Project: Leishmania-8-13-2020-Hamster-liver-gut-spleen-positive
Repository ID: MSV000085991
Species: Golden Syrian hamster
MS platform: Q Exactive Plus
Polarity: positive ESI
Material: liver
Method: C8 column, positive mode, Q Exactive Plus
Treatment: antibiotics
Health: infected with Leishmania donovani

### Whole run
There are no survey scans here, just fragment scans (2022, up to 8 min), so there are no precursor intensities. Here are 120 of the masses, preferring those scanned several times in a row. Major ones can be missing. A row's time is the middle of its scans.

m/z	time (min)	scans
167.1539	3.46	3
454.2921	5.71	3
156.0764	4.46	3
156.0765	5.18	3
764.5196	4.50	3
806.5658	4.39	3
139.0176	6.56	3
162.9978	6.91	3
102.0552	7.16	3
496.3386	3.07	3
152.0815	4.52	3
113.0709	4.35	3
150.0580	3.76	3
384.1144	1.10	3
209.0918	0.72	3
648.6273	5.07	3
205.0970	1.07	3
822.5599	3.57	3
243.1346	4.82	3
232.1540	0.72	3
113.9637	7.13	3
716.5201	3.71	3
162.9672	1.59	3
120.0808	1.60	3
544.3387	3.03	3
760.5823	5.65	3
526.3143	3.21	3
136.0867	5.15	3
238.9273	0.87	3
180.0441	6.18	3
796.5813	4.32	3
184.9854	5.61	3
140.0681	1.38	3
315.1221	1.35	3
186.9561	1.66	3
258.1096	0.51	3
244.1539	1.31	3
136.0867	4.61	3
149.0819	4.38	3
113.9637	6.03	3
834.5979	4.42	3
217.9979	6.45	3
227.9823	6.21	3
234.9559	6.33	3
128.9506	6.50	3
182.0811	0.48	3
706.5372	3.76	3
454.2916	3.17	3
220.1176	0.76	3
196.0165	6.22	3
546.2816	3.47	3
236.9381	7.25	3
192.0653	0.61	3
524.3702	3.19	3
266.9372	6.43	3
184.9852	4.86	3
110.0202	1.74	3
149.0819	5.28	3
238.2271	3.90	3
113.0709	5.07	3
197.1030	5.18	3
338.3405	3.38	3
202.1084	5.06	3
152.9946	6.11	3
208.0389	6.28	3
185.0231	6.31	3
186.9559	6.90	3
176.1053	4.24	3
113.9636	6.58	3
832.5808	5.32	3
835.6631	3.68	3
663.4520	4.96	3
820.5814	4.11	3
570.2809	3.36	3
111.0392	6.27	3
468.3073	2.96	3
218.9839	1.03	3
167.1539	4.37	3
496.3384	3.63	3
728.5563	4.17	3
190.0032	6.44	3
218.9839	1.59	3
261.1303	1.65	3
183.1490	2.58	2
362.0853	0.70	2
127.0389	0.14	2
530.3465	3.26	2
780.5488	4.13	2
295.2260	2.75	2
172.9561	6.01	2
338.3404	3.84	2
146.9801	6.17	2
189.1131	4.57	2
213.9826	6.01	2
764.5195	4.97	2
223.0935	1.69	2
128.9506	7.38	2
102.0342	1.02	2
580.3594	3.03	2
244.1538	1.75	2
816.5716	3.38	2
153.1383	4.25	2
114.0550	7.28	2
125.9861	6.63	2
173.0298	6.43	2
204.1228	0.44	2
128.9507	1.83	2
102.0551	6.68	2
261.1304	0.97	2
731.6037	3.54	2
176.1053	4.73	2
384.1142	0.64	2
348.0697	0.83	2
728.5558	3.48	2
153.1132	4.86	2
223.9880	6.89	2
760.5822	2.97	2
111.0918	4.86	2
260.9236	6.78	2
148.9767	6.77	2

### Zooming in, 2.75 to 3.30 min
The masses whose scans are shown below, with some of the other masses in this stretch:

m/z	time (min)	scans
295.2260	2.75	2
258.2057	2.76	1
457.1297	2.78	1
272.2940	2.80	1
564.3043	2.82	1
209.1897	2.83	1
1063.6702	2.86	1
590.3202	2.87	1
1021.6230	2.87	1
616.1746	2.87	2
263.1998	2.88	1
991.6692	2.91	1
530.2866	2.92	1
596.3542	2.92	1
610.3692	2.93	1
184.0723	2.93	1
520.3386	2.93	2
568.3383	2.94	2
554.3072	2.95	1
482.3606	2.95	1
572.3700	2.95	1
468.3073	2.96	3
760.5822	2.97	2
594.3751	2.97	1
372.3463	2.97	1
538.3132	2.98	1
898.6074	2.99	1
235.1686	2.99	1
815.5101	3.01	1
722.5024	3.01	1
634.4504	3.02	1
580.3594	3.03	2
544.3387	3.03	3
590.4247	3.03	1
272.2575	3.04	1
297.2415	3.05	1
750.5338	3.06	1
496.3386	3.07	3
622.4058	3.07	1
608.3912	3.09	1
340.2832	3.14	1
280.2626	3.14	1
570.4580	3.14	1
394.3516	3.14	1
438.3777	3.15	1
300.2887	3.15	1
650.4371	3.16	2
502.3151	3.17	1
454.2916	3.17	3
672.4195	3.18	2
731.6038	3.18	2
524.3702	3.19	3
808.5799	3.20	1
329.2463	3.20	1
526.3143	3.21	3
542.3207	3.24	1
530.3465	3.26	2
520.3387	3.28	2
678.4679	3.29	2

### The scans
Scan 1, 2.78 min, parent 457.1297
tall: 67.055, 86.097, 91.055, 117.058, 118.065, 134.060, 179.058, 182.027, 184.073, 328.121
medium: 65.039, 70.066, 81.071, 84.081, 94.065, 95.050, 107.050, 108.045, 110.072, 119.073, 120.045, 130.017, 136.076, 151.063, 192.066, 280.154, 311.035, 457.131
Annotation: Small ions: 118.065 C8H8N+, 108.045 C6H6NO+, 107.050 C7H7O+, 95.050 C6H7O+, 94.065 C6H8N+, 91.055 C7H7+, 86.097 C5H12N+, 84.081 C5H10N+, 81.071 C6H9+, 70.066 C4H8N+, 67.055 C5H7+, 65.039 C5H5+. Commonly read as 91.055 (benzyl or tropylium), though other structures fit. No formula scored well. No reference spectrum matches.

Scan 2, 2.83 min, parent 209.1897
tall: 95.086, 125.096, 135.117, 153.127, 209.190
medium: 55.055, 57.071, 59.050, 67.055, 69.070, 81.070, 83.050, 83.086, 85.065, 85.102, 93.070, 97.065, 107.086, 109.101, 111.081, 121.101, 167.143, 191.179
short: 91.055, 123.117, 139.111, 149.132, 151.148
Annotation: Composition C14H25O+; not identified further. Confidence 1.00.
Peak formulas, by exact mass: 209.190 = precursor | 191.179 = C14H23+ (loss of H2O) | 167.143 = C11H19O+ (loss of C3H6) | 153.127 = C10H17O+ (loss of C4H8) | 151.148 = C11H19+ (loss of C3H6O) | 149.132 = C11H17+ (loss of C3H8O) | 139.111 = C9H15O+ (loss of C5H10) | 135.117 = C10H15+ (loss of C4H10O) | 125.096 = C8H13O+ (loss of C6H12) | 123.117 = C9H15+ (loss of C5H10O) | 121.101 = C9H13+ (loss of C5H12O) | 111.081 = C7H11O+ (loss of C7H14) | 109.101 = C8H13+ | 107.086 = C8H11+ | 97.065 = C6H9O+ | 95.086 = C7H11+ | 93.070 = C7H9+ | 91.055 = C7H7+ | 85.102 = C6H13+ | 85.065 = C5H9O+ | 83.086 = C6H11+ | 83.050 = C5H7O+ | 81.070 = C6H9+ | 69.070 = C5H9+ | 67.055 = C5H7+ | 59.050 = C3H7O+ | 57.071 = C4H9+ | 55.055 = C4H7+

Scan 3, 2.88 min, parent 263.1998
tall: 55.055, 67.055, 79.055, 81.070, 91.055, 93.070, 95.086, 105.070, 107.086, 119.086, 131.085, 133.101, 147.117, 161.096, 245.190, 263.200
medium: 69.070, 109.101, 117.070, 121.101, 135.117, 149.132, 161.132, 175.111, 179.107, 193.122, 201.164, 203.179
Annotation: Composition C17H27O2+; not identified further. Confidence 1.00.
Peak formulas, by exact mass: 263.200 = precursor | 245.190 = C17H25O+ (loss of H2O) | 203.179 = C15H23+ (loss of C2H4O2) | 201.164 = C15H21+ (loss of C2H6O2) | 193.122 = C12H17O2+ (loss of C5H10) | 179.107 = C11H15O2+ (loss of C6H12) | 175.111 = C12H15O+ (loss of C5H12O) | 161.132 = C12H17+ | 161.096 = C11H13O+ | 149.132 = C11H17+ | 147.117 = C11H15+ | 135.117 = C10H15+ | 133.101 = C10H13+ | 131.085 = C10H11+ | 121.101 = C9H13+ | 119.086 = C9H11+ | 117.070 = C9H9+ | 109.101 = C8H13+ | 107.086 = C8H11+ | 105.070 = C8H9+ | 95.086 = C7H11+ | 93.070 = C7H9+ | 91.055 = C7H7+ | 81.070 = C6H9+ | 79.055 = C6H7+ | 69.070 = C5H9+ | 67.055 = C5H7+ | 55.055 = C4H7+

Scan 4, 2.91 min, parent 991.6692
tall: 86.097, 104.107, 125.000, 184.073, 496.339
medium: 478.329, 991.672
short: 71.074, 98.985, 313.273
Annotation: Composition C48H101N2O14P2+; not identified further. Confidence 0.98. Likely class: Glycerophospholipids.
Peak formulas, by exact mass: 991.672 = precursor | 478.329 = C24H49NO6P+ | 184.073 = C5H15NO4P+ | 125.000 = C2H6O4P+ | 104.107 = C5H14NO+ | 86.097 = C5H12N+

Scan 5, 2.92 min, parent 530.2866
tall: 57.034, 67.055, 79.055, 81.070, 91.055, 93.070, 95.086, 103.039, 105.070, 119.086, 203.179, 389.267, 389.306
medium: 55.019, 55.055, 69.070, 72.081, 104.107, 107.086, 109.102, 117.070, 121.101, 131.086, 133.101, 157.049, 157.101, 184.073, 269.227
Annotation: Composition C26H45NO8P+; not identified further. Confidence 0.92.
Peak formulas, by exact mass: 389.306 = C25H41O3+ | 269.227 = C20H29+ | 203.179 = C15H23+ | 184.073 = C5H15NO4P+ | 157.101 = C12H13+ | 157.049 = C7H9O4+ | 133.101 = C10H13+ | 131.086 = C10H11+ | 121.101 = C9H13+ | 119.086 = C9H11+ | 117.070 = C9H9+ | 109.102 = C8H13+ | 107.086 = C8H11+ | 105.070 = C8H9+ | 104.107 = C5H14NO+ | 103.039 = C4H7O3+ | 95.086 = C7H11+ | 93.070 = C7H9+ | 91.055 = C7H7+ | 81.070 = C6H9+ | 79.055 = C6H7+ | 72.081 = C4H10N+ | 69.070 = C5H9+ | 67.055 = C5H7+ | 57.034 = C3H5O+ | 55.055 = C4H7+ | 55.019 = C3H3O+

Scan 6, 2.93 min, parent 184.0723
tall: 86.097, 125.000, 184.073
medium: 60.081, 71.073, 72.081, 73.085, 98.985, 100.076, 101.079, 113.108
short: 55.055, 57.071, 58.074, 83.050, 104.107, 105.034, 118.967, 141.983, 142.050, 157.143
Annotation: Composition C5H15NO4P+; not identified further. May be an in-source fragment. Confidence 1.00.
Peak formulas, by exact mass: 184.073 = precursor | 125.000 = C2H6O4P+ (loss of C3H9N) | 104.107 = C5H14NO+ (loss of HPO3) | 100.076 = C5H10NO+ | 98.985 = H4O4P+ (loss of C5H11N) | 86.097 = C5H12N+ (loss of H3PO4) | 72.081 = C4H10N+ | 60.081 = C3H10N+ | 57.071 = C4H9+

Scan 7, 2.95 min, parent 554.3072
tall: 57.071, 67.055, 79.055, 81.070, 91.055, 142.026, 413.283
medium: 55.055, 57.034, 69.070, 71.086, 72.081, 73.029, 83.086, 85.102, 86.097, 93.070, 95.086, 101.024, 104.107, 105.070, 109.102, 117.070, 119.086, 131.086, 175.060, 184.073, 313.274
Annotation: Composition C25H49NO10P+; not identified further. Confidence 0.97.
Peak formulas, by exact mass: 413.283 = C23H42O4P+ | 313.274 = C19H37O3+ | 184.073 = C5H15NO4P+ | 142.026 = C2H9NO4P+ | 131.086 = C10H11+ | 119.086 = C9H11+ | 117.070 = C9H9+ | 109.102 = C8H13+ | 105.070 = C8H9+ | 104.107 = C5H14NO+ | 101.024 = C4H5O3+ | 95.086 = C7H11+ | 93.070 = C7H9+ | 91.055 = C7H7+ | 86.097 = C5H12N+ | 85.102 = C6H13+ | 83.086 = C6H11+ | 81.070 = C6H9+ | 79.055 = C6H7+ | 73.029 = C3H5O2+ | 72.081 = C4H10N+ | 71.086 = C5H11+ | 69.070 = C5H9+ | 67.055 = C5H7+ | 57.071 = C4H9+ | 57.034 = C3H5O+ | 55.055 = C4H7+

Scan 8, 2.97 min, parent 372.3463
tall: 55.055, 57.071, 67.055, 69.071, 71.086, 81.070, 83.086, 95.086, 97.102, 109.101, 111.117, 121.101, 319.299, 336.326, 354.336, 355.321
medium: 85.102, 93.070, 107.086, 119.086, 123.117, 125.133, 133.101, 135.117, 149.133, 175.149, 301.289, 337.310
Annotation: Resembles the [M+H]+ spectrum of FA 22:1 amide (m/z 338.3417); the precursor differs by +H2O2. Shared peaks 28, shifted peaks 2. That gives C22H45NO3 ([M+H]+). The link is tentative.
Peak formulas, by exact mass: 355.321 = C22H43O3+ (loss of NH3) | 337.310 = C22H41O2+ (loss of H2O + NH3) | 149.133 = C11H17+ | 135.117 = C10H15+ | 125.133 = C9H17+ | 123.117 = C9H15+ | 121.101 = C9H13+ | 111.117 = C8H15+ | 109.101 = C8H13+ | 107.086 = C8H11+ | 97.102 = C7H13+ | 95.086 = C7H11+ | 93.070 = C7H9+ | 85.102 = C6H13+ | 83.086 = C6H11+ | 81.070 = C6H9+ | 71.086 = C5H11+ | 69.071 = C5H9+ | 67.055 = C5H7+ | 57.071 = C4H9+ | 55.055 = C4H7+

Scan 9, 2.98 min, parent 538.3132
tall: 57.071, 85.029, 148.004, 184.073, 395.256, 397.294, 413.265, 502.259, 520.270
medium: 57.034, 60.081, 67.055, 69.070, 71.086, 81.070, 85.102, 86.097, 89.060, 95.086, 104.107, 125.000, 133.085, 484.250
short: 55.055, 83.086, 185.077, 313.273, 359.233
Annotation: Ion formula probably C25H49NO9P+. Confidence 0.58.
Peak formulas, by exact mass: 413.265 = C19H42O7P+ | 397.294 = C23H41O5+ | 395.256 = C19H40O6P+ | 184.073 = C5H15NO4P+ | 133.085 = C6H13O3+ | 125.000 = C2H6O4P+ | 104.107 = C5H14NO+ | 95.086 = C7H11+ | 89.060 = C4H9O2+ | 86.097 = C5H12N+ | 85.102 = C6H13+ | 85.029 = C4H5O2+ | 83.086 = C6H11+ | 81.070 = C6H9+ | 71.086 = C5H11+ | 69.070 = C5H9+ | 67.055 = C5H7+ | 60.081 = C3H10N+ | 57.071 = C4H9+ | 57.034 = C3H5O+ | 55.055 = C4H7+

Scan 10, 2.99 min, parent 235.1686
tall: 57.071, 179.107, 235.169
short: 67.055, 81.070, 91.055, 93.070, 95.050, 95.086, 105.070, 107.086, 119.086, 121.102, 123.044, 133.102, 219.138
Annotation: [M+H]+ of C15H22O2, probably 3,5-Ditert-butyl-4-hydroxybenzaldehyde, CC(C)(C)c1cc(C=O)cc(C(C)(C)C)c1O. Confidence 0.87.
Peak formulas, by exact mass: 235.169 = precursor | 179.107 = C11H15O2+ (piece *c1cc(C=O)cc(C(C)(C)C)c1O) | 123.044 = C7H7O2+ | 57.071 = C4H9+ (piece *C(C)(C)C)
Ranked candidates for C15H22O2 [M+H]+: 3,5-Ditert-butyl-4-hydroxybenzaldehyde, CC(C)(C)c1cc(C=O)cc(C(C)(C)C)c1O (0.87) | 3,5-Di-tert-butylsalicylaldehyde, CC(C)(C)c1cc(C=O)c(O)c(C(C)(C)C)c1 (0.06) | none of these (0.07)

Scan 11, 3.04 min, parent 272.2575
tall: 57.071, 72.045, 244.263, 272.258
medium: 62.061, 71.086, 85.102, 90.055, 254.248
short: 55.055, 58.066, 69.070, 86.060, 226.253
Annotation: [M+H]+ of NAE 14:0, C16H33NO2 (rule-based lipid annotation).
Peak formulas, by exact mass: 272.258 = precursor | 254.248 = C16H32NO+ (loss of H2O) | 244.263 = C15H34NO+ (loss of CO) | 226.253 = C15H32N+ (loss of CH2O2) | 90.055 = C3H8NO2+ | 85.102 = C6H13+ | 72.045 = C3H6NO+ | 71.086 = C5H11+ | 62.061 = C2H8NO+ | 57.071 = C4H9+

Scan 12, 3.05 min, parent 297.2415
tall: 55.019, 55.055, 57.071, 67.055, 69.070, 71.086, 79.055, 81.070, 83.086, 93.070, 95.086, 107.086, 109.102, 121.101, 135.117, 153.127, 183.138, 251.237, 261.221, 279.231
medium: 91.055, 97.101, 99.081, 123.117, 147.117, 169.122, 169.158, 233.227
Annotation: Composition C18H33O3+; not identified further. Confidence 1.00.
Peak formulas, by exact mass: 279.231 = C18H31O2+ (loss of H2O) | 261.221 = C18H29O+ (loss of 2 H2O) | 251.237 = C17H31O+ (loss of CH2O2) | 233.227 = C17H29+ (loss of CH2O2 + H2O) | 183.138 = C11H19O2+ | 169.158 = C11H21O+ | 169.122 = C10H17O2+ | 153.127 = C10H17O+ | 147.117 = C11H15+ | 135.117 = C10H15+ | 123.117 = C9H15+ | 121.101 = C9H13+ | 109.102 = C8H13+ | 107.086 = C8H11+ | 99.081 = C6H11O+ | 97.101 = C7H13+ | 95.086 = C7H11+ | 93.070 = C7H9+ | 91.055 = C7H7+ | 83.086 = C6H11+ | 81.070 = C6H9+ | 79.055 = C6H7+ | 71.086 = C5H11+ | 69.070 = C5H9+ | 67.055 = C5H7+ | 57.071 = C4H9+ | 55.055 = C4H7+ | 55.019 = C3H3O+

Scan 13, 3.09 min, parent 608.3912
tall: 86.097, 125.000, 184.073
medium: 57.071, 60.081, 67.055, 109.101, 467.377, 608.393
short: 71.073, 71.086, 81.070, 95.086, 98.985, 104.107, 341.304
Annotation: Composition C30H59NO9P+; not identified further. Confidence 0.98. Likely class: Glycerophospholipids.
Peak formulas, by exact mass: 608.393 = precursor | 467.377 = C28H51O5+ | 184.073 = C5H15NO4P+ | 125.000 = C2H6O4P+ | 109.101 = C8H13+ | 86.097 = C5H12N+ | 81.070 = C6H9+ | 67.055 = C5H7+ | 60.081 = C3H10N+ | 57.071 = C4H9+

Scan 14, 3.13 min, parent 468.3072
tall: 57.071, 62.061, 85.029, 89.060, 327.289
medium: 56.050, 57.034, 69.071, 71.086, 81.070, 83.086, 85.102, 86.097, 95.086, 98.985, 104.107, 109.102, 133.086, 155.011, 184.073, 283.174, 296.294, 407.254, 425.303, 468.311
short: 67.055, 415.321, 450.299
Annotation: Composition C22H47NO7P+; not identified further. Confidence 1.00.
Peak formulas, by exact mass: 468.311 = precursor | 450.299 = C22H45NO6P+ (loss of H2O) | 425.303 = C21H46O6P+ (loss of HNCO) | 327.289 = C20H39O3+ | 184.073 = C5H15NO4P+ | 155.011 = C3H8O5P+ | 133.086 = C6H13O3+ | 109.102 = C8H13+ | 104.107 = C5H14NO+ | 98.985 = H4O4P+ | 95.086 = C7H11+ | 89.060 = C4H9O2+ | 86.097 = C5H12N+ | 85.102 = C6H13+ | 85.029 = C4H5O2+ | 83.086 = C6H11+ | 81.070 = C6H9+ | 71.086 = C5H11+ | 69.071 = C5H9+ | 67.055 = C5H7+ | 62.061 = C2H8NO+ | 57.071 = C4H9+ | 57.034 = C3H5O+ | 56.050 = C3H6N+

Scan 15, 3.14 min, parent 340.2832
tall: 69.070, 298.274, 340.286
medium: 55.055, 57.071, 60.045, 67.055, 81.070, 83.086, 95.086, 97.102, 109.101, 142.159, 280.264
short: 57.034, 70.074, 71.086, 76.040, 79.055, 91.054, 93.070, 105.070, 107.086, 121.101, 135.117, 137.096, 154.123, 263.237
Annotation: Composition C20H38NO3+; not identified further. Confidence 1.00.
Peak formulas, by exact mass: 340.286 = precursor | 298.274 = C18H36NO2+ (loss of C2H2O) | 280.264 = C18H34NO+ (loss of C2H4O2) | 263.237 = C18H31O+ (loss of C2H7NO2) | 154.123 = C9H16NO+ | 142.159 = C9H20N+ | 137.096 = C9H13O+ | 135.117 = C10H15+ | 121.101 = C9H13+ | 109.101 = C8H13+ | 107.086 = C8H11+ | 105.070 = C8H9+ | 97.102 = C7H13+ | 95.086 = C7H11+ | 93.070 = C7H9+ | 91.054 = C7H7+ | 83.086 = C6H11+ | 81.070 = C6H9+ | 79.055 = C6H7+ | 76.040 = C2H6NO2+ | 71.086 = C5H11+ | 69.070 = C5H9+ | 67.055 = C5H7+ | 60.045 = C2H6NO+ | 57.071 = C4H9+ | 57.034 = C3H5O+ | 55.055 = C4H7+

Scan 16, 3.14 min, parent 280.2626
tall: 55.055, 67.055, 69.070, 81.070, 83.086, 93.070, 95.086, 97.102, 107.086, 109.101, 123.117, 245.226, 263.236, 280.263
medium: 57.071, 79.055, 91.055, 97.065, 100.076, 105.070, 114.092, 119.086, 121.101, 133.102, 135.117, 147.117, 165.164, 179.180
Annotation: Composition C18H34NO+; not identified further. Confidence 1.00. Likely class: Fatty Acyls.
Peak formulas, by exact mass: 280.263 = precursor | 263.236 = C18H31O+ (loss of NH3) | 245.226 = C18H29+ (loss of H2O + NH3) | 179.180 = C13H23+ | 165.164 = C12H21+ | 147.117 = C11H15+ | 135.117 = C10H15+ | 133.102 = C10H13+ | 123.117 = C9H15+ | 121.101 = C9H13+ | 119.086 = C9H11+ | 114.092 = C6H12NO+ | 109.101 = C8H13+ | 107.086 = C8H11+ | 105.070 = C8H9+ | 100.076 = C5H10NO+ | 97.102 = C7H13+ | 97.065 = C6H9O+ | 95.086 = C7H11+ | 93.070 = C7H9+ | 91.055 = C7H7+ | 83.086 = C6H11+ | 81.070 = C6H9+ | 79.055 = C6H7+ | 69.070 = C5H9+ | 67.055 = C5H7+ | 57.071 = C4H9+ | 55.055 = C4H7+

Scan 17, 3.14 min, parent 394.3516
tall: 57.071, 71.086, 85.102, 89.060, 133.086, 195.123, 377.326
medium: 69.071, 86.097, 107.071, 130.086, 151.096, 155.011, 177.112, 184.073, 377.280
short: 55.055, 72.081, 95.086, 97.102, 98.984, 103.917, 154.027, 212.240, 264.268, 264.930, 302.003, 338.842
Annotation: Likely formula C21H44O5 ([M+NH4]+, ion C21H48NO5+). Confidence 0.97.
Peak formulas, by exact mass: 377.326 = C21H45O5+ (loss of NH3) | 195.123 = C8H19O5+ | 151.096 = C6H15O4+ | 107.071 = C4H11O3+ | 85.102 = C6H13+ | 71.086 = C5H11+ | 69.071 = C5H9+ | 57.071 = C4H9+ | 55.055 = C4H7+

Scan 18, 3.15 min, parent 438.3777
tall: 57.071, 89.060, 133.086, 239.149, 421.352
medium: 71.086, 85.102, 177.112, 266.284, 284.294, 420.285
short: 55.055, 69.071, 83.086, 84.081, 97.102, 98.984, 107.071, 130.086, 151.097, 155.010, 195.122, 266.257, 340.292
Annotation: Likely formula C23H48O6 ([M+NH4]+, ion C23H52NO6+). Confidence 0.97.
Peak formulas, by exact mass: 421.352 = C23H49O6+ (loss of NH3) | 239.149 = C10H23O6+ | 151.097 = C6H15O4+ | 85.102 = C6H13+ | 71.086 = C5H11+ | 57.071 = C4H9+

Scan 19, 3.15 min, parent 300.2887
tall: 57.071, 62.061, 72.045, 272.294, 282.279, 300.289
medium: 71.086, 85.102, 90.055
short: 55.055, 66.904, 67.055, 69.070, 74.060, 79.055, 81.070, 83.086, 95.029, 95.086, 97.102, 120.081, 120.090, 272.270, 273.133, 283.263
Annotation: Level 3: NAE 16:0 | C18H37NO2 | [M+H]+. The spectrum gives chain length, not branching or attachment site.
Peak formulas, by exact mass: 300.289 = precursor | 283.263 = C18H35O2+ (loss of NH3) | 282.279 = C18H36NO+ (loss of H2O) | 272.294 = C17H38NO+ (loss of CO) | 95.086 = C7H11+ | 90.055 = C3H8NO2+ | 85.102 = C6H13+ | 83.086 = C6H11+ | 81.070 = C6H9+ | 72.045 = C3H6NO+ | 71.086 = C5H11+ | 69.070 = C5H9+ | 67.055 = C5H7+ | 62.061 = C2H8NO+ | 57.071 = C4H9+ | 55.055 = C4H7+

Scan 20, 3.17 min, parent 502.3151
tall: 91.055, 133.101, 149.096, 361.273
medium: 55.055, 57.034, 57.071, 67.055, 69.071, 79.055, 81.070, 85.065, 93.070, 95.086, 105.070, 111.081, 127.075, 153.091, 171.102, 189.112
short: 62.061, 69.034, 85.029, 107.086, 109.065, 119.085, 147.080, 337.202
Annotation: C29H40O6, seen as [M+NH4]+; assigned to CCCc1ccc(C2OC(C(O)CO)C3OC(c4ccc(CCC)cc4)OC(CCC)C3O2)cc1. Confidence 0.91.
Peak formulas, by exact mass: 361.273 = C23H37O3+ | 337.202 = C19H29O5+ | 189.112 = C9H17O4+ | 171.102 = C9H15O3+ | 153.091 = C9H13O2+ | 149.096 = C10H13O+ | 147.080 = C10H11O+ | 133.101 = C10H13+ | 127.075 = C7H11O2+ | 119.085 = C9H11+ (piece *c1ccc(CCC)cc1) | 111.081 = C7H11O+ | 109.065 = C7H9O+ | 107.086 = C8H11+ | 105.070 = C8H9+ | 95.086 = C7H11+ | 93.070 = C7H9+ | 91.055 = C7H7+ benzyl/tropylium | 85.065 = C5H9O+ | 85.029 = C4H5O2+ | 81.070 = C6H9+ | 79.055 = C6H7+ | 69.071 = C5H9+ | 67.055 = C5H7+ | 57.071 = C4H9+ | 57.034 = C3H5O+ | 55.055 = C4H7+
Ranked candidates for C29H40O6 [M+NH4]+: CCCc1ccc(C2OC(C(O)CO)C3OC(c4ccc(CCC)cc4)OC(CCC)C3O2)cc1 (0.91) | none of these (0.09)

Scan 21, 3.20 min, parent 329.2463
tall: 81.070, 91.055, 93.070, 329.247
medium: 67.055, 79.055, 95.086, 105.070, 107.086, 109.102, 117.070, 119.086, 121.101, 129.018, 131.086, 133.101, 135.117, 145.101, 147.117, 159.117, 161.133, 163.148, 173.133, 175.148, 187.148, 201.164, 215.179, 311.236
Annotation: Composition C22H33O2+; not identified further. Confidence 1.00. Likely class: Fatty Acyls.
Peak formulas, by exact mass: 329.247 = precursor | 311.236 = C22H31O+ (loss of H2O) | 215.179 = C16H23+ | 201.164 = C15H21+ | 187.148 = C14H19+ | 175.148 = C13H19+ | 173.133 = C13H17+ | 163.148 = C12H19+ | 161.133 = C12H17+ | 159.117 = C12H15+ | 147.117 = C11H15+ | 145.101 = C11H13+ | 135.117 = C10H15+ | 133.101 = C10H13+ | 131.086 = C10H11+ | 121.101 = C9H13+ | 119.086 = C9H11+ | 117.070 = C9H9+ | 109.102 = C8H13+ | 107.086 = C8H11+ | 105.070 = C8H9+ | 95.086 = C7H11+ | 93.070 = C7H9+ | 91.055 = C7H7+ | 81.070 = C6H9+ | 79.055 = C6H7+ | 67.055 = C5H7+

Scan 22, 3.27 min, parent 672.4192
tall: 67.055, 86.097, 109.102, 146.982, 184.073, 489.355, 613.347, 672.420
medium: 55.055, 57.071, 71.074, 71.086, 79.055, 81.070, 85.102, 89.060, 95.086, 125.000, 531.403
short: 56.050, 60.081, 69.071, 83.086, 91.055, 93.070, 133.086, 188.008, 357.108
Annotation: Composition C33H64NNaO9P+; not identified further. Confidence 0.99.
Peak formulas, by exact mass: 672.420 = precursor | 613.347 = C30H55NaO9P+ (loss of C3H9N) | 531.403 = C31H56NaO5+ | 489.355 = C28H50NaO5+ | 146.982 = C2H5NaO4P+ | 109.102 = C8H13+ | 95.086 = C7H11+ | 93.070 = C7H9+ | 91.055 = C7H7+ | 86.097 = C5H12N+ | 85.102 = C6H13+ | 83.086 = C6H11+ | 81.070 = C6H9+ | 79.055 = C6H7+ | 71.086 = C5H11+ | 69.071 = C5H9+ | 67.055 = C5H7+ | 60.081 = C3H10N+ | 57.071 = C4H9+ | 55.055 = C4H7+

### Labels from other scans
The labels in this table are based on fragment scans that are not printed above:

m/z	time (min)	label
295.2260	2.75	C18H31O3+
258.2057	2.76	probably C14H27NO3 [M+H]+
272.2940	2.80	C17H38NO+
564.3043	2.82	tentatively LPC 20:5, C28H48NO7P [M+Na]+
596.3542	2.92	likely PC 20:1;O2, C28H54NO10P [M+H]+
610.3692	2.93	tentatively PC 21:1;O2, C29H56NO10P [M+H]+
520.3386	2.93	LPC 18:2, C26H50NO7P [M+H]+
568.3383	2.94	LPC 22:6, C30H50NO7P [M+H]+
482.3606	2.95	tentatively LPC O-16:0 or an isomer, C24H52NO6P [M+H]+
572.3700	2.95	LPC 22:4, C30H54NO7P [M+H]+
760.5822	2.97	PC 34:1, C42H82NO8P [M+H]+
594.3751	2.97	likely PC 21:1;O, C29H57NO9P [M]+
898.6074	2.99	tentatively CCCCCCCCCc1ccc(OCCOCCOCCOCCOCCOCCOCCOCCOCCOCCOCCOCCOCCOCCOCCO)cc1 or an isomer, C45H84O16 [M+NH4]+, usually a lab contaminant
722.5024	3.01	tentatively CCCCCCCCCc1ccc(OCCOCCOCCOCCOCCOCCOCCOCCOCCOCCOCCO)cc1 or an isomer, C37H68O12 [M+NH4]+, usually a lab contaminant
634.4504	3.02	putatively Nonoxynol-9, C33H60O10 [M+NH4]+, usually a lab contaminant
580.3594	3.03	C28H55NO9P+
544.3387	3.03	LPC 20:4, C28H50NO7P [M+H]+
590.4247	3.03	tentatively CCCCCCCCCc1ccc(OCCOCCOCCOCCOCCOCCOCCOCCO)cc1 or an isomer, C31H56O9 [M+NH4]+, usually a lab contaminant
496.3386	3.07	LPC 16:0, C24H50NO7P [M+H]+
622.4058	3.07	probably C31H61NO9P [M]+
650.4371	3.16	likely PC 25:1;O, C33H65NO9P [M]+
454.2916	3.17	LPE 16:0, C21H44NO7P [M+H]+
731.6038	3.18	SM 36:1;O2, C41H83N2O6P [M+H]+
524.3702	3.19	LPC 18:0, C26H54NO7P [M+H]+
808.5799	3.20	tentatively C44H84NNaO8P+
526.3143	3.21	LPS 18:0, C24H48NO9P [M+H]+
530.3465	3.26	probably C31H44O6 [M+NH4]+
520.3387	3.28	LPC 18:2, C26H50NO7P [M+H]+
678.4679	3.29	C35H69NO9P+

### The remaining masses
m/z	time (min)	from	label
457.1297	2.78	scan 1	unknown
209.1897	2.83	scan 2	C14H25O+
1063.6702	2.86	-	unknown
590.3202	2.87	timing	probably [M+Na]+ of the molecule that gives 568.3383 (LPC 22:6)
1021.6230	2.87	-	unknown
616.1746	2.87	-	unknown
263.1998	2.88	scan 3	C17H27O2+
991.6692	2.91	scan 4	C48H101N2O14P2+
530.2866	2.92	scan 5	C26H45NO8P+
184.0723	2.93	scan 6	C5H15NO4P+
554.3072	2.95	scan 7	C25H49NO10P+
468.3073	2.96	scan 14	C22H47NO7P+
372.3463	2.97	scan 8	probably C22H45NO3 [M+H]+
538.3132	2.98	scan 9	tentatively C25H49NO9P+
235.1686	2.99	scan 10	likely 3,5-Ditert-butyl-4-hydroxybenzaldehyde, C15H22O2 [M+H]+, usually a lab contaminant
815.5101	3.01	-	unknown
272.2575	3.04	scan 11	NAE 14:0, C16H33NO2 [M+H]+
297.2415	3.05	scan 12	C18H33O3+
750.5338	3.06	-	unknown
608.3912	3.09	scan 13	C30H59NO9P+
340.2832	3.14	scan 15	C20H38NO3+
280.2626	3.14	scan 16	C18H34NO+
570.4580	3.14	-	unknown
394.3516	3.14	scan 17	probably C21H44O5 [M+NH4]+
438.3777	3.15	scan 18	probably C23H48O6 [M+NH4]+
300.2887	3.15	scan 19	NAE 16:0, C18H37NO2 [M+H]+
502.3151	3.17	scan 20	CCCc1ccc(C2OC(C(O)CO)C3OC(c4ccc(CCC)cc4)OC(CCC)C3O2)cc1, C29H40O6 [M+NH4]+
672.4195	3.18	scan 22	C33H64NNaO9P+
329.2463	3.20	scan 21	C22H33O2+
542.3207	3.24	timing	probably [M+Na]+ of the molecule that gives 520.3387 (LPC 18:2)

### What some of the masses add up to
- At 2.94 min, 2 masses probably come from one molecule, LPC 22:6 (C30H50NO7P): 568.3383 [M+H]+ and 590.3202 [M+Na]+.
- At 3.28 min, 2 masses probably come from one molecule, LPC 18:2 (C26H50NO7P): 520.3387 [M+H]+ and 542.3207 [M+Na]+.